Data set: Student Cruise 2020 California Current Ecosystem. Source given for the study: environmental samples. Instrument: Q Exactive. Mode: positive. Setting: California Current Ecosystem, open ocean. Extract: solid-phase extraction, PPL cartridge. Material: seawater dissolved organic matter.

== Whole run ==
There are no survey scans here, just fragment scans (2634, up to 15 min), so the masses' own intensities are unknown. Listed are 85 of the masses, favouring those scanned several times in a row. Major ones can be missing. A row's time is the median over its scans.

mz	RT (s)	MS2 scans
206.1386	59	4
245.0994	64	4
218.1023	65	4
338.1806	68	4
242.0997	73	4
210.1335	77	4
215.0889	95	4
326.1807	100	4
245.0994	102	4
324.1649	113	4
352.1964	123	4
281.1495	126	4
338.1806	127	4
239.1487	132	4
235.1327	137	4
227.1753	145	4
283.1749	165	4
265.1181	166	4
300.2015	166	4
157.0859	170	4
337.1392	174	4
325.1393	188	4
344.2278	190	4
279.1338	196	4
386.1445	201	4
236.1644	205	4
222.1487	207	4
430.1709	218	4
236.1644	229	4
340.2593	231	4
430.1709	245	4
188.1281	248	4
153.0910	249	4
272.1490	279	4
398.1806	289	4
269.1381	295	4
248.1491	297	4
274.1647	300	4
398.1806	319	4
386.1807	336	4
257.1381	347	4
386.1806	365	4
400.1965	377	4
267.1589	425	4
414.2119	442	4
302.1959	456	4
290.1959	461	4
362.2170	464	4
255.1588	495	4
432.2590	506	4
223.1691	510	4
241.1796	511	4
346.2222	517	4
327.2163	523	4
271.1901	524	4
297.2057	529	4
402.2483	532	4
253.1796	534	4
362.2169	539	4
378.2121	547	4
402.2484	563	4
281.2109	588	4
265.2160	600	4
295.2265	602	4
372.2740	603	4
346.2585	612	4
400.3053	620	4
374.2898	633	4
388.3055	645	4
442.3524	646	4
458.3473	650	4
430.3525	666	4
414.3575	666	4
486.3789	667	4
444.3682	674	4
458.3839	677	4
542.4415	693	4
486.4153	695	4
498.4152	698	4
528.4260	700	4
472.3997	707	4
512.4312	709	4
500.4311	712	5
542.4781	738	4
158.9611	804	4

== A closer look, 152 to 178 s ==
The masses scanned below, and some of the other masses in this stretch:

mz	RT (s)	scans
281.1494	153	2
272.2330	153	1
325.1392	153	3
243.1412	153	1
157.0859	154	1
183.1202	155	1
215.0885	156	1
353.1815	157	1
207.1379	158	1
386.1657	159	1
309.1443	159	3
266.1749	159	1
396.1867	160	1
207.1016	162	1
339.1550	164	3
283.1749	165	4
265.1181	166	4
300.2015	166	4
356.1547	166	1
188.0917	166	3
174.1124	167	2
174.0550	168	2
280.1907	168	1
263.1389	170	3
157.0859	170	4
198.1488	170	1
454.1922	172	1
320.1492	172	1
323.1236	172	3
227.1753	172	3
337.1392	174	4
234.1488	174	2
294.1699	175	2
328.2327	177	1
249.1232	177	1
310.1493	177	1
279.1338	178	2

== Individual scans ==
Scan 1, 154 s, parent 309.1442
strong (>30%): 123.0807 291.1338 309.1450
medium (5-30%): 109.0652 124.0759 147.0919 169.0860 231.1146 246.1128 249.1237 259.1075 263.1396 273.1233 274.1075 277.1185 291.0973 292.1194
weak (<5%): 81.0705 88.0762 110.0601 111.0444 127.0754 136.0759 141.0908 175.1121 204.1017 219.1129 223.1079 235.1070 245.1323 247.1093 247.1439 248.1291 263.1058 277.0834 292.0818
The ion is C15H21N2O5+.
Assigned peaks:
309.1450 = C15H21N2O5+ precursor
291.1338 = C15H19N2O4+ (loss of H2O)
277.1185 = C14H17N2O4+ (loss of CH4O)
274.1075 = C15H16NO4+ (loss of H2O + NH3)
273.1233 = C15H17N2O3+ (loss of 2 H2O)
263.1396 = C14H19N2O3+ (loss of CH2O2)
259.1075 = C14H15N2O3+
249.1237 = C13H17N2O3+ (loss of C2H4O2)
248.1291 = C14H18NO3+ (loss of CH3NO2)
247.1439 = C14H19N2O2+ (loss of CH2O3)
246.1128 = C14H16NO3+ (loss of CH5NO2)
235.1070 = C12H15N2O3+ (loss of C3H6O2)
223.1079 = C11H15N2O3+ (loss of C4H6O2)
219.1129 = C12H15N2O2+ (loss of C3H6O3)
204.1017 = C12H14NO2+
175.1121 = C12H15O+
169.0860 = C9H13O3+
147.0919 = C9H11N2+
141.0908 = C8H13O2+
136.0759 = C8H10NO+
127.0754 = C7H11O2+
124.0759 = C7H10NO+
111.0444 = C6H7O2+
110.0601 = C6H8NO+
109.0652 = C7H9O+
88.0762 = C4H10NO+
81.0705 = C6H9+

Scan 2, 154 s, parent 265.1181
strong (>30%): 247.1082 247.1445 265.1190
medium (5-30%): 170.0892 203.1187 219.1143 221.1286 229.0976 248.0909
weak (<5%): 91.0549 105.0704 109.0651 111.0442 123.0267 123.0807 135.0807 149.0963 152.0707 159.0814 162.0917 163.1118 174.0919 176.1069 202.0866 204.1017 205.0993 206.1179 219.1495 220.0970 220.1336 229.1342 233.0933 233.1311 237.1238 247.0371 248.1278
The ion is C13H17N2O4+.
Assigned peaks:
265.1190 = C13H17N2O4+ precursor
247.1082 = C13H15N2O3+ (loss of H2O)
237.1238 = C12H17N2O3+ (loss of CO)
233.0933 = C12H13N2O3+ (loss of CH4O)
229.0976 = C13H13N2O2+ (loss of 2 H2O)
221.1286 = C12H17N2O2+ (loss of CO2)
220.0970 = C12H14NO3+ (loss of CH3NO)
206.1179 = C12H16NO2+ (loss of CHNO2)
204.1017 = C12H14NO2+ (loss of CH3NO2)
203.1187 = C12H15N2O+ (loss of CH2O3)
202.0866 = C12H12NO2+ (loss of CH5NO2)
176.1069 = C11H14NO+ (loss of C2H3NO3)
174.0919 = C11H12NO+ (loss of C2H5NO3)
163.1118 = C11H15O+
162.0917 = C10H12NO+
159.0814 = C11H11O+
152.0707 = C8H10NO2+
149.0963 = C10H13O+
135.0807 = C9H11O+
111.0442 = C6H7O2+
109.0651 = C7H9O+
105.0704 = C8H9+
91.0549 = C7H7+

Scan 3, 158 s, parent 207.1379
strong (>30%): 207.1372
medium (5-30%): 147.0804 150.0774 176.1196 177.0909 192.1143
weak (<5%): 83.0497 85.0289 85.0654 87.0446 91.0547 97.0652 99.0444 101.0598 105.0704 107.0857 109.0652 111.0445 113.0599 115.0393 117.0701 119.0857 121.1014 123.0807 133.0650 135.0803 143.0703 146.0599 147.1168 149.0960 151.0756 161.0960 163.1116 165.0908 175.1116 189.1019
The ion is C13H19O2+.
Assigned peaks:
207.1372 = C13H19O2+ precursor
192.1143 = C12H16O2+•
177.0909 = C11H13O2+ (loss of C2H6)
176.1196 = C12H16O+•
175.1116 = C12H15O+ (loss of CH4O)
165.0908 = C10H13O2+ (loss of C3H6)
163.1116 = C11H15O+ (loss of C2H4O)
161.0960 = C11H13O+ (loss of C2H6O)
149.0960 = C10H13O+ (loss of C3H6O)
147.1168 = C11H15+ (loss of C2H4O2)
147.0804 = C10H11O+ (loss of C3H8O)
135.0803 = C9H11O+ (loss of C4H8O)
119.0857 = C9H11+ (loss of C4H8O2)
113.0599 = C6H9O2+ (loss of C7H10)
111.0445 = C6H7O2+ (loss of C7H12)
107.0857 = C8H11+
105.0704 = C8H9+
101.0598 = C5H9O2+
99.0444 = C5H7O2+
97.0652 = C6H9O+
91.0547 = C7H7+
87.0446 = C4H7O2+
85.0654 = C5H9O+
83.0497 = C5H7O+

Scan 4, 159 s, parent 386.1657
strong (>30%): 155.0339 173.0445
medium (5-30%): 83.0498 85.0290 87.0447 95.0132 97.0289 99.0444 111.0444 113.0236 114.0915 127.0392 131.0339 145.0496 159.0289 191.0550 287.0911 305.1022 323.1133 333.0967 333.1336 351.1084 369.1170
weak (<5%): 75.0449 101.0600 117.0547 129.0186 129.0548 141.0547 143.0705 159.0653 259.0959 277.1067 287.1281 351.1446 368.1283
Likely formula C14H24O11 ([M+NH4]+, ion C14H28NO11+). Class: Organooxygen compounds.
Assigned peaks:
191.0550 = C7H11O6+
173.0445 = C7H9O5+
159.0653 = C7H11O4+
159.0289 = C6H7O5+
155.0339 = C7H7O4+
145.0496 = C6H9O4+
141.0547 = C7H9O3+
131.0339 = C5H7O4+
129.0548 = C6H9O3+
129.0186 = C5H5O4+
127.0392 = C6H7O3+
113.0236 = C5H5O3+
111.0444 = C6H7O2+
99.0444 = C5H7O2+
97.0289 = C5H5O2+
95.0132 = C5H3O2+
87.0447 = C4H7O2+
85.0290 = C4H5O2+
83.0498 = C5H7O+

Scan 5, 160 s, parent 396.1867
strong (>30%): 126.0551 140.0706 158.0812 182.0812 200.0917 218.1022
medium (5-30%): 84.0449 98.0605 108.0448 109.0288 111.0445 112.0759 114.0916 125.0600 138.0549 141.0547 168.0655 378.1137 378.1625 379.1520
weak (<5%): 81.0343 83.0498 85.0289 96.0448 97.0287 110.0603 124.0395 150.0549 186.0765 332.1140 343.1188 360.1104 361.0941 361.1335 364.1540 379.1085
Likely formula C16H29NO10 ([M+H]+, ion C16H30NO10+). Class: Organooxygen compounds.
Assigned peaks:
218.1022 = C9H16NO5+
200.0917 = C9H14NO4+
182.0812 = C9H12NO3+
168.0655 = C8H10NO3+
158.0812 = C7H12NO3+
150.0549 = C8H8NO2+
141.0547 = C7H9O3+
140.0706 = C7H10NO2+
138.0549 = C7H8NO2+
126.0551 = C6H8NO2+
125.0600 = C7H9O2+
114.0916 = C6H12NO+
112.0759 = C6H10NO+
111.0445 = C6H7O2+
109.0288 = C6H5O2+
108.0448 = C6H6NO+
98.0605 = C5H8NO+
97.0287 = C5H5O2+
85.0289 = C4H5O2+
84.0449 = C4H6NO+
83.0498 = C5H7O+
81.0343 = C5H5O+

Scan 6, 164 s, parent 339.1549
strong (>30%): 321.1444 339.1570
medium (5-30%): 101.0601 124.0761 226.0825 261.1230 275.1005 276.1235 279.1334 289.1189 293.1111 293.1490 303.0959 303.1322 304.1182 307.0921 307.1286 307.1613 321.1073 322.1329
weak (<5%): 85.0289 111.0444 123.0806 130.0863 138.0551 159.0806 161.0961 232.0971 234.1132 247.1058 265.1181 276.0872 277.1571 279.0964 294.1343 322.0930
The ion is C16H23N2O6+.
Assigned peaks:
339.1570 = C16H23N2O6+ precursor
321.1444 = C16H21N2O5+ (loss of H2O)
307.1286 = C15H19N2O5+ (loss of CH4O)
304.1182 = C16H18NO5+ (loss of H2O + NH3)
294.1343 = C15H20NO5+ (loss of CH3NO)
293.1490 = C15H21N2O4+ (loss of CH2O2)
289.1189 = C15H17N2O4+
279.1334 = C14H19N2O4+ (loss of C2H4O2)
276.1235 = C15H18NO4+ (loss of CH5NO2)
276.0872 = C14H14NO5+
265.1181 = C13H17N2O4+ (loss of C3H6O2)
261.1230 = C14H17N2O3+ (loss of C2H6O3)
234.1132 = C13H16NO3+
232.0971 = C13H14NO3+
161.0961 = C11H13O+
159.0806 = C11H11O+
138.0551 = C7H8NO2+
130.0863 = C6H12NO2+
124.0761 = C7H10NO+
111.0444 = C6H7O2+
101.0601 = C5H9O2+
85.0289 = C4H5O2+

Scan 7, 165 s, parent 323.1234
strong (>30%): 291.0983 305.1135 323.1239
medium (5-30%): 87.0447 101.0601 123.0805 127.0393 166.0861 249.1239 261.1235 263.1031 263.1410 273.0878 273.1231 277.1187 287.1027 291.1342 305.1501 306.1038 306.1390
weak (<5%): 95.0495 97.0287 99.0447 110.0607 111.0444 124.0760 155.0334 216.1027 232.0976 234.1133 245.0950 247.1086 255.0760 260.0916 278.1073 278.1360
The ion is C15H19N2O6+.
Assigned peaks:
323.1239 = C15H19N2O6+ precursor
305.1135 = C15H17N2O5+ (loss of H2O)
291.0983 = C14H15N2O5+ (loss of CH4O)
287.1027 = C15H15N2O4+ (loss of 2 H2O)
277.1187 = C14H17N2O4+ (loss of CH2O2)
273.0878 = C14H13N2O4+
263.1031 = C13H15N2O4+ (loss of C2H4O2)
261.1235 = C14H17N2O3+ (loss of CH2O3)
260.0916 = C14H14NO4+ (loss of CH5NO2)
255.0760 = C14H11N2O3+
249.1239 = C13H17N2O3+ (loss of C2H2O3)
247.1086 = C13H15N2O3+ (loss of C2H4O3)
234.1133 = C13H16NO3+ (loss of C2H3NO3)
232.0976 = C13H14NO3+ (loss of C2H5NO3)
216.1027 = C13H14NO2+
166.0861 = C9H12NO2+
155.0334 = C7H7O4+
127.0393 = C6H7O3+
124.0760 = C7H10NO+
111.0444 = C6H7O2+
110.0607 = C6H8NO+
101.0601 = C5H9O2+
99.0447 = C5H7O2+
97.0287 = C5H5O2+
95.0495 = C6H7O+
87.0447 = C4H7O2+

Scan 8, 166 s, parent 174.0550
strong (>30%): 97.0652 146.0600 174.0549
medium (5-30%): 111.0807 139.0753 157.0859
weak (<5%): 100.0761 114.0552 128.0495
Likely formula C10H7NO2 ([M+H]+, ion C10H8NO2+).
Candidates for C10H7NO2 [M+H]+, with the chance of each:
0.44 2-quinolinecarboxylic acid, O=C(O)c1ccc2ccccc2n1
0.56 something else
Assigned peaks:
174.0549 = C10H8NO2+ precursor
146.0600 = C9H8NO+ (loss of CO)
128.0495 = C9H6N+ (loss of CH2O2)

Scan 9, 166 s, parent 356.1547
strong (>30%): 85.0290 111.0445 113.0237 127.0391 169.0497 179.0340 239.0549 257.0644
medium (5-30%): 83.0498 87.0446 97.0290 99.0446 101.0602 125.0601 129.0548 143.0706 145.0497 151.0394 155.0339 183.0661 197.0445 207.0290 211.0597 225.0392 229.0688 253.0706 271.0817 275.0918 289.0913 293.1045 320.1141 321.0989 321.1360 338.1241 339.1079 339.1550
Likely formula C13H22O10 ([M+NH4]+, ion C13H26NO10+).
Assigned peaks:
289.0913 = C12H17O8+
271.0817 = C12H15O7+
253.0706 = C12H13O6+
239.0549 = C11H11O6+
225.0392 = C10H9O6+
211.0597 = C10H11O5+
183.0661 = C9H11O4+
179.0340 = C9H7O4+
169.0497 = C8H9O4+
155.0339 = C7H7O4+
151.0394 = C8H7O3+
145.0497 = C6H9O4+
143.0706 = C7H11O3+
129.0548 = C6H9O3+
127.0391 = C6H7O3+
125.0601 = C7H9O2+
113.0237 = C5H5O3+
111.0445 = C6H7O2+
101.0602 = C5H9O2+
99.0446 = C5H7O2+
97.0290 = C5H5O2+
87.0446 = C4H7O2+
85.0290 = C4H5O2+
83.0498 = C5H7O+

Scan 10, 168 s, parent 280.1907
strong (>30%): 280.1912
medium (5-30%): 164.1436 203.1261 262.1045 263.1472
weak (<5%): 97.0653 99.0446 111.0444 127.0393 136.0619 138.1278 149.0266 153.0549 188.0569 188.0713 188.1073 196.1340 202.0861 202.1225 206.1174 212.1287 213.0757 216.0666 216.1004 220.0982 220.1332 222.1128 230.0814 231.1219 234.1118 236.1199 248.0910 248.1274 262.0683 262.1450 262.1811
Tentative composition C16H26NO3+. The call may need more than this one scan.

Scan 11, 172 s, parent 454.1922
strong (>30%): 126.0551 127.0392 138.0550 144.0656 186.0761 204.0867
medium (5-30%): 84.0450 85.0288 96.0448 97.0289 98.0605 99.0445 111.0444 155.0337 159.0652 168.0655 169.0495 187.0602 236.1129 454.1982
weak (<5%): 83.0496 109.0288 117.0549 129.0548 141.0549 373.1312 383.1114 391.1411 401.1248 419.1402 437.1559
Likely formula C18H31NO12 ([M+H]+, ion C18H32NO12+). Class: Organooxygen compounds.
Assigned peaks:
236.1129 = C9H18NO6+
204.0867 = C8H14NO5+
187.0602 = C8H11O5+
186.0761 = C8H12NO4+
169.0495 = C8H9O4+
168.0655 = C8H10NO3+
159.0652 = C7H11O4+
155.0337 = C7H7O4+
144.0656 = C6H10NO3+
138.0550 = C7H8NO2+
127.0392 = C6H7O3+
126.0551 = C6H8NO2+
111.0444 = C6H7O2+
99.0445 = C5H7O2+
98.0605 = C5H8NO+
97.0289 = C5H5O2+
96.0448 = C5H6NO+
85.0288 = C4H5O2+
84.0450 = C4H6NO+

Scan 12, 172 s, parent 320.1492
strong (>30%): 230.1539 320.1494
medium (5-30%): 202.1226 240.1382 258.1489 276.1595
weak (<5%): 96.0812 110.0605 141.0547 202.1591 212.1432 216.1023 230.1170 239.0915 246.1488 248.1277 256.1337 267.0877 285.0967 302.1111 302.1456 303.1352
Likely formula C17H21NO5 ([M+H]+, ion C17H22NO5+).
Assigned peaks:
320.1494 = C17H22NO5+ precursor
276.1595 = C16H22NO3+ (loss of CO2)
258.1489 = C16H20NO2+ (loss of CH2O3)
246.1488 = C15H20NO2+ (loss of C2H2O3)
240.1382 = C16H18NO+ (loss of CH4O4)
230.1539 = C15H20NO+ (loss of C2H2O4)
202.1591 = C14H20N+
202.1226 = C13H16NO+
96.0812 = C6H10N+

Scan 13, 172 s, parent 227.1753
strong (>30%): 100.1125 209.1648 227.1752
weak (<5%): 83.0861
The ion is C12H23N2O2+.
Assigned peaks:
227.1752 = C12H23N2O2+ precursor
209.1648 = C12H21N2O+ (loss of H2O)
100.1125 = C6H14N+
83.0861 = C6H11+

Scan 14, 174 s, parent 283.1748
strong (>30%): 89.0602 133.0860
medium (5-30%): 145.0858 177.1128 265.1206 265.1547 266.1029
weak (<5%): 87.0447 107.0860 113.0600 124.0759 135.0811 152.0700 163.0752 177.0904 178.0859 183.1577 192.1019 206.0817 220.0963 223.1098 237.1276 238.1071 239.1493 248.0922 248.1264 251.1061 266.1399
Likely Hexaethylene glycol, OCCOCCOCCOCCOCCOCCO (C12H26O7, [M+H]+). Class: Organooxygen compounds.
Candidates for C12H26O7 [M+H]+, with the chance of each:
0.81 Hexaethylene glycol, OCCOCCOCCOCCOCCOCCO
0.19 something else
Assigned peaks:
177.1128 = C8H17O4+ (*CCOCCOCCOCCO)
145.0858 = C7H13O3+
113.0600 = C6H9O2+
89.0602 = C4H9O2+ (*CCOCCO)

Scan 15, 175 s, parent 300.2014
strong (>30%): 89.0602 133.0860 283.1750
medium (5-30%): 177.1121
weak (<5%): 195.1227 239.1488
Comes out with scan 14, and the two masses fit one molecule, C12H26O7, as [M+H]+ there and [M+NH4]+ here. Hexaethylene glycol, OCCOCCOCCOCCOCCOCCO; C12H26O7, [M+NH4]+. No standard was run. Class: Organooxygen compounds.
Candidates for C12H26O7 [M+NH4]+, with the chance of each:
0.95 Hexaethylene glycol, OCCOCCOCCOCCOCCOCCO
0.05 something else
Assigned peaks:
283.1750 = C12H27O7+ (loss of NH3)
89.0602 = C4H9O2+ (*CCOCCO)

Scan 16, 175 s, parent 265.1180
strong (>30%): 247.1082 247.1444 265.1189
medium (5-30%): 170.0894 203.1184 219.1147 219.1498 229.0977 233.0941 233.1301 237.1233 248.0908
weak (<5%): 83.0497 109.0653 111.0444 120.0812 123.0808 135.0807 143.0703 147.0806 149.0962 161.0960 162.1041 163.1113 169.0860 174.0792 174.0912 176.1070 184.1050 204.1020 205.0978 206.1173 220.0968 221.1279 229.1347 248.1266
Reads as calcium adduct ion (CaC10H22N2O2Na+).

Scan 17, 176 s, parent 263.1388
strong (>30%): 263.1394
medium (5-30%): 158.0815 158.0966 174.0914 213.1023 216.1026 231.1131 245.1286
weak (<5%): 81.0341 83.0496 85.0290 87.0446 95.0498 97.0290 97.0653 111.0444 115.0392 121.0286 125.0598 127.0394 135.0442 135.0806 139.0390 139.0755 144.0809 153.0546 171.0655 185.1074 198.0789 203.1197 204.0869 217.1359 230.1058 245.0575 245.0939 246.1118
The ion is C14H19N2O3+.
Assigned peaks:
263.1394 = C14H19N2O3+ precursor
246.1118 = C14H16NO3+ (loss of NH3)
245.1286 = C14H17N2O2+ (loss of H2O)
231.1131 = C13H15N2O2+ (loss of CH4O)
216.1026 = C13H14NO2+ (loss of CH5NO)
213.1023 = C13H13N2O+
185.1074 = C12H13N2+ (loss of C2H6O3)
174.0914 = C11H12NO+ (loss of C3H7NO2)
158.0966 = C11H12N+
158.0815 = C7H12NO3+
153.0546 = C8H9O3+
144.0809 = C10H10N+
139.0755 = C8H11O2+
139.0390 = C7H7O3+
135.0806 = C9H11O+
135.0442 = C8H7O2+
127.0394 = C6H7O3+
125.0598 = C7H9O2+
121.0286 = C7H5O2+
115.0392 = C5H7O3+
111.0444 = C6H7O2+
97.0653 = C6H9O+
97.0290 = C5H5O2+
95.0498 = C6H7O+
87.0446 = C4H7O2+
85.0290 = C4H5O2+
83.0496 = C5H7O+
81.0341 = C5H5O+

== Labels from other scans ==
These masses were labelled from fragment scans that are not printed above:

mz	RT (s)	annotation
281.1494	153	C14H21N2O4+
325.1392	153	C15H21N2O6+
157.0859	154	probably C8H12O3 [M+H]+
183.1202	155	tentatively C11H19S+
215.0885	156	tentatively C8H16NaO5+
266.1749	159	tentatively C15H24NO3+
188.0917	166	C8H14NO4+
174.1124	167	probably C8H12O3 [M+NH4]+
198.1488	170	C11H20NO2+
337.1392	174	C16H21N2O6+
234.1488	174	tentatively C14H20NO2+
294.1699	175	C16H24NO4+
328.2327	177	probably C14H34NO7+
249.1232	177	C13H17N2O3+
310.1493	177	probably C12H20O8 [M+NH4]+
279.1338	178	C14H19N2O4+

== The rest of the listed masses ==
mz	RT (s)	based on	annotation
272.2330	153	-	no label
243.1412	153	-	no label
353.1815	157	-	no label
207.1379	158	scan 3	C13H19O2+
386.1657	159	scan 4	probably C14H24O11 [M+NH4]+
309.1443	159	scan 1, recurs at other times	C15H21N2O5+ (perhaps background, or a peak's tail)
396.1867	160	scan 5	probably C16H29NO10 [M+H]+
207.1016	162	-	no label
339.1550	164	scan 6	C16H23N2O6+
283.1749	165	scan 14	likely Hexaethylene glycol, C12H26O7 [M+H]+, usually a lab contaminant
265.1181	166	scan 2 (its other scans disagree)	C13H17N2O4+
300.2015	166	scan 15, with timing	probably [M+NH4]+ of the molecule that gives 283.1749 (likely Hexaethylene glycol), usually a lab contaminant
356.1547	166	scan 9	probably C13H22O10 [M+NH4]+
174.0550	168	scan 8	probably C10H7NO2 [M+H]+
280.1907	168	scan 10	tentatively C16H26NO3+
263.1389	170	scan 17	C14H19N2O3+
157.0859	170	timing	probably [M+H]+ of the molecule that gives 174.1124 (C8H12O3)
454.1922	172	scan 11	probably C18H31NO12 [M+H]+
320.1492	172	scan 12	probably C17H21NO5 [M+H]+
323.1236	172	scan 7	C15H19N2O6+
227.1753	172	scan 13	C12H23N2O2+

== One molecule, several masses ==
- At 165 s, 2 masses probably come from one molecule, likely Hexaethylene glycol (C12H26O7), usually a lab contaminant: 283.1749 [M+H]+ and 300.2015 [M+NH4]+.
- At 167 s, 2 masses probably come from one molecule, C8H12O3: 174.1124 [M+NH4]+ and 157.0859 [M+H]+.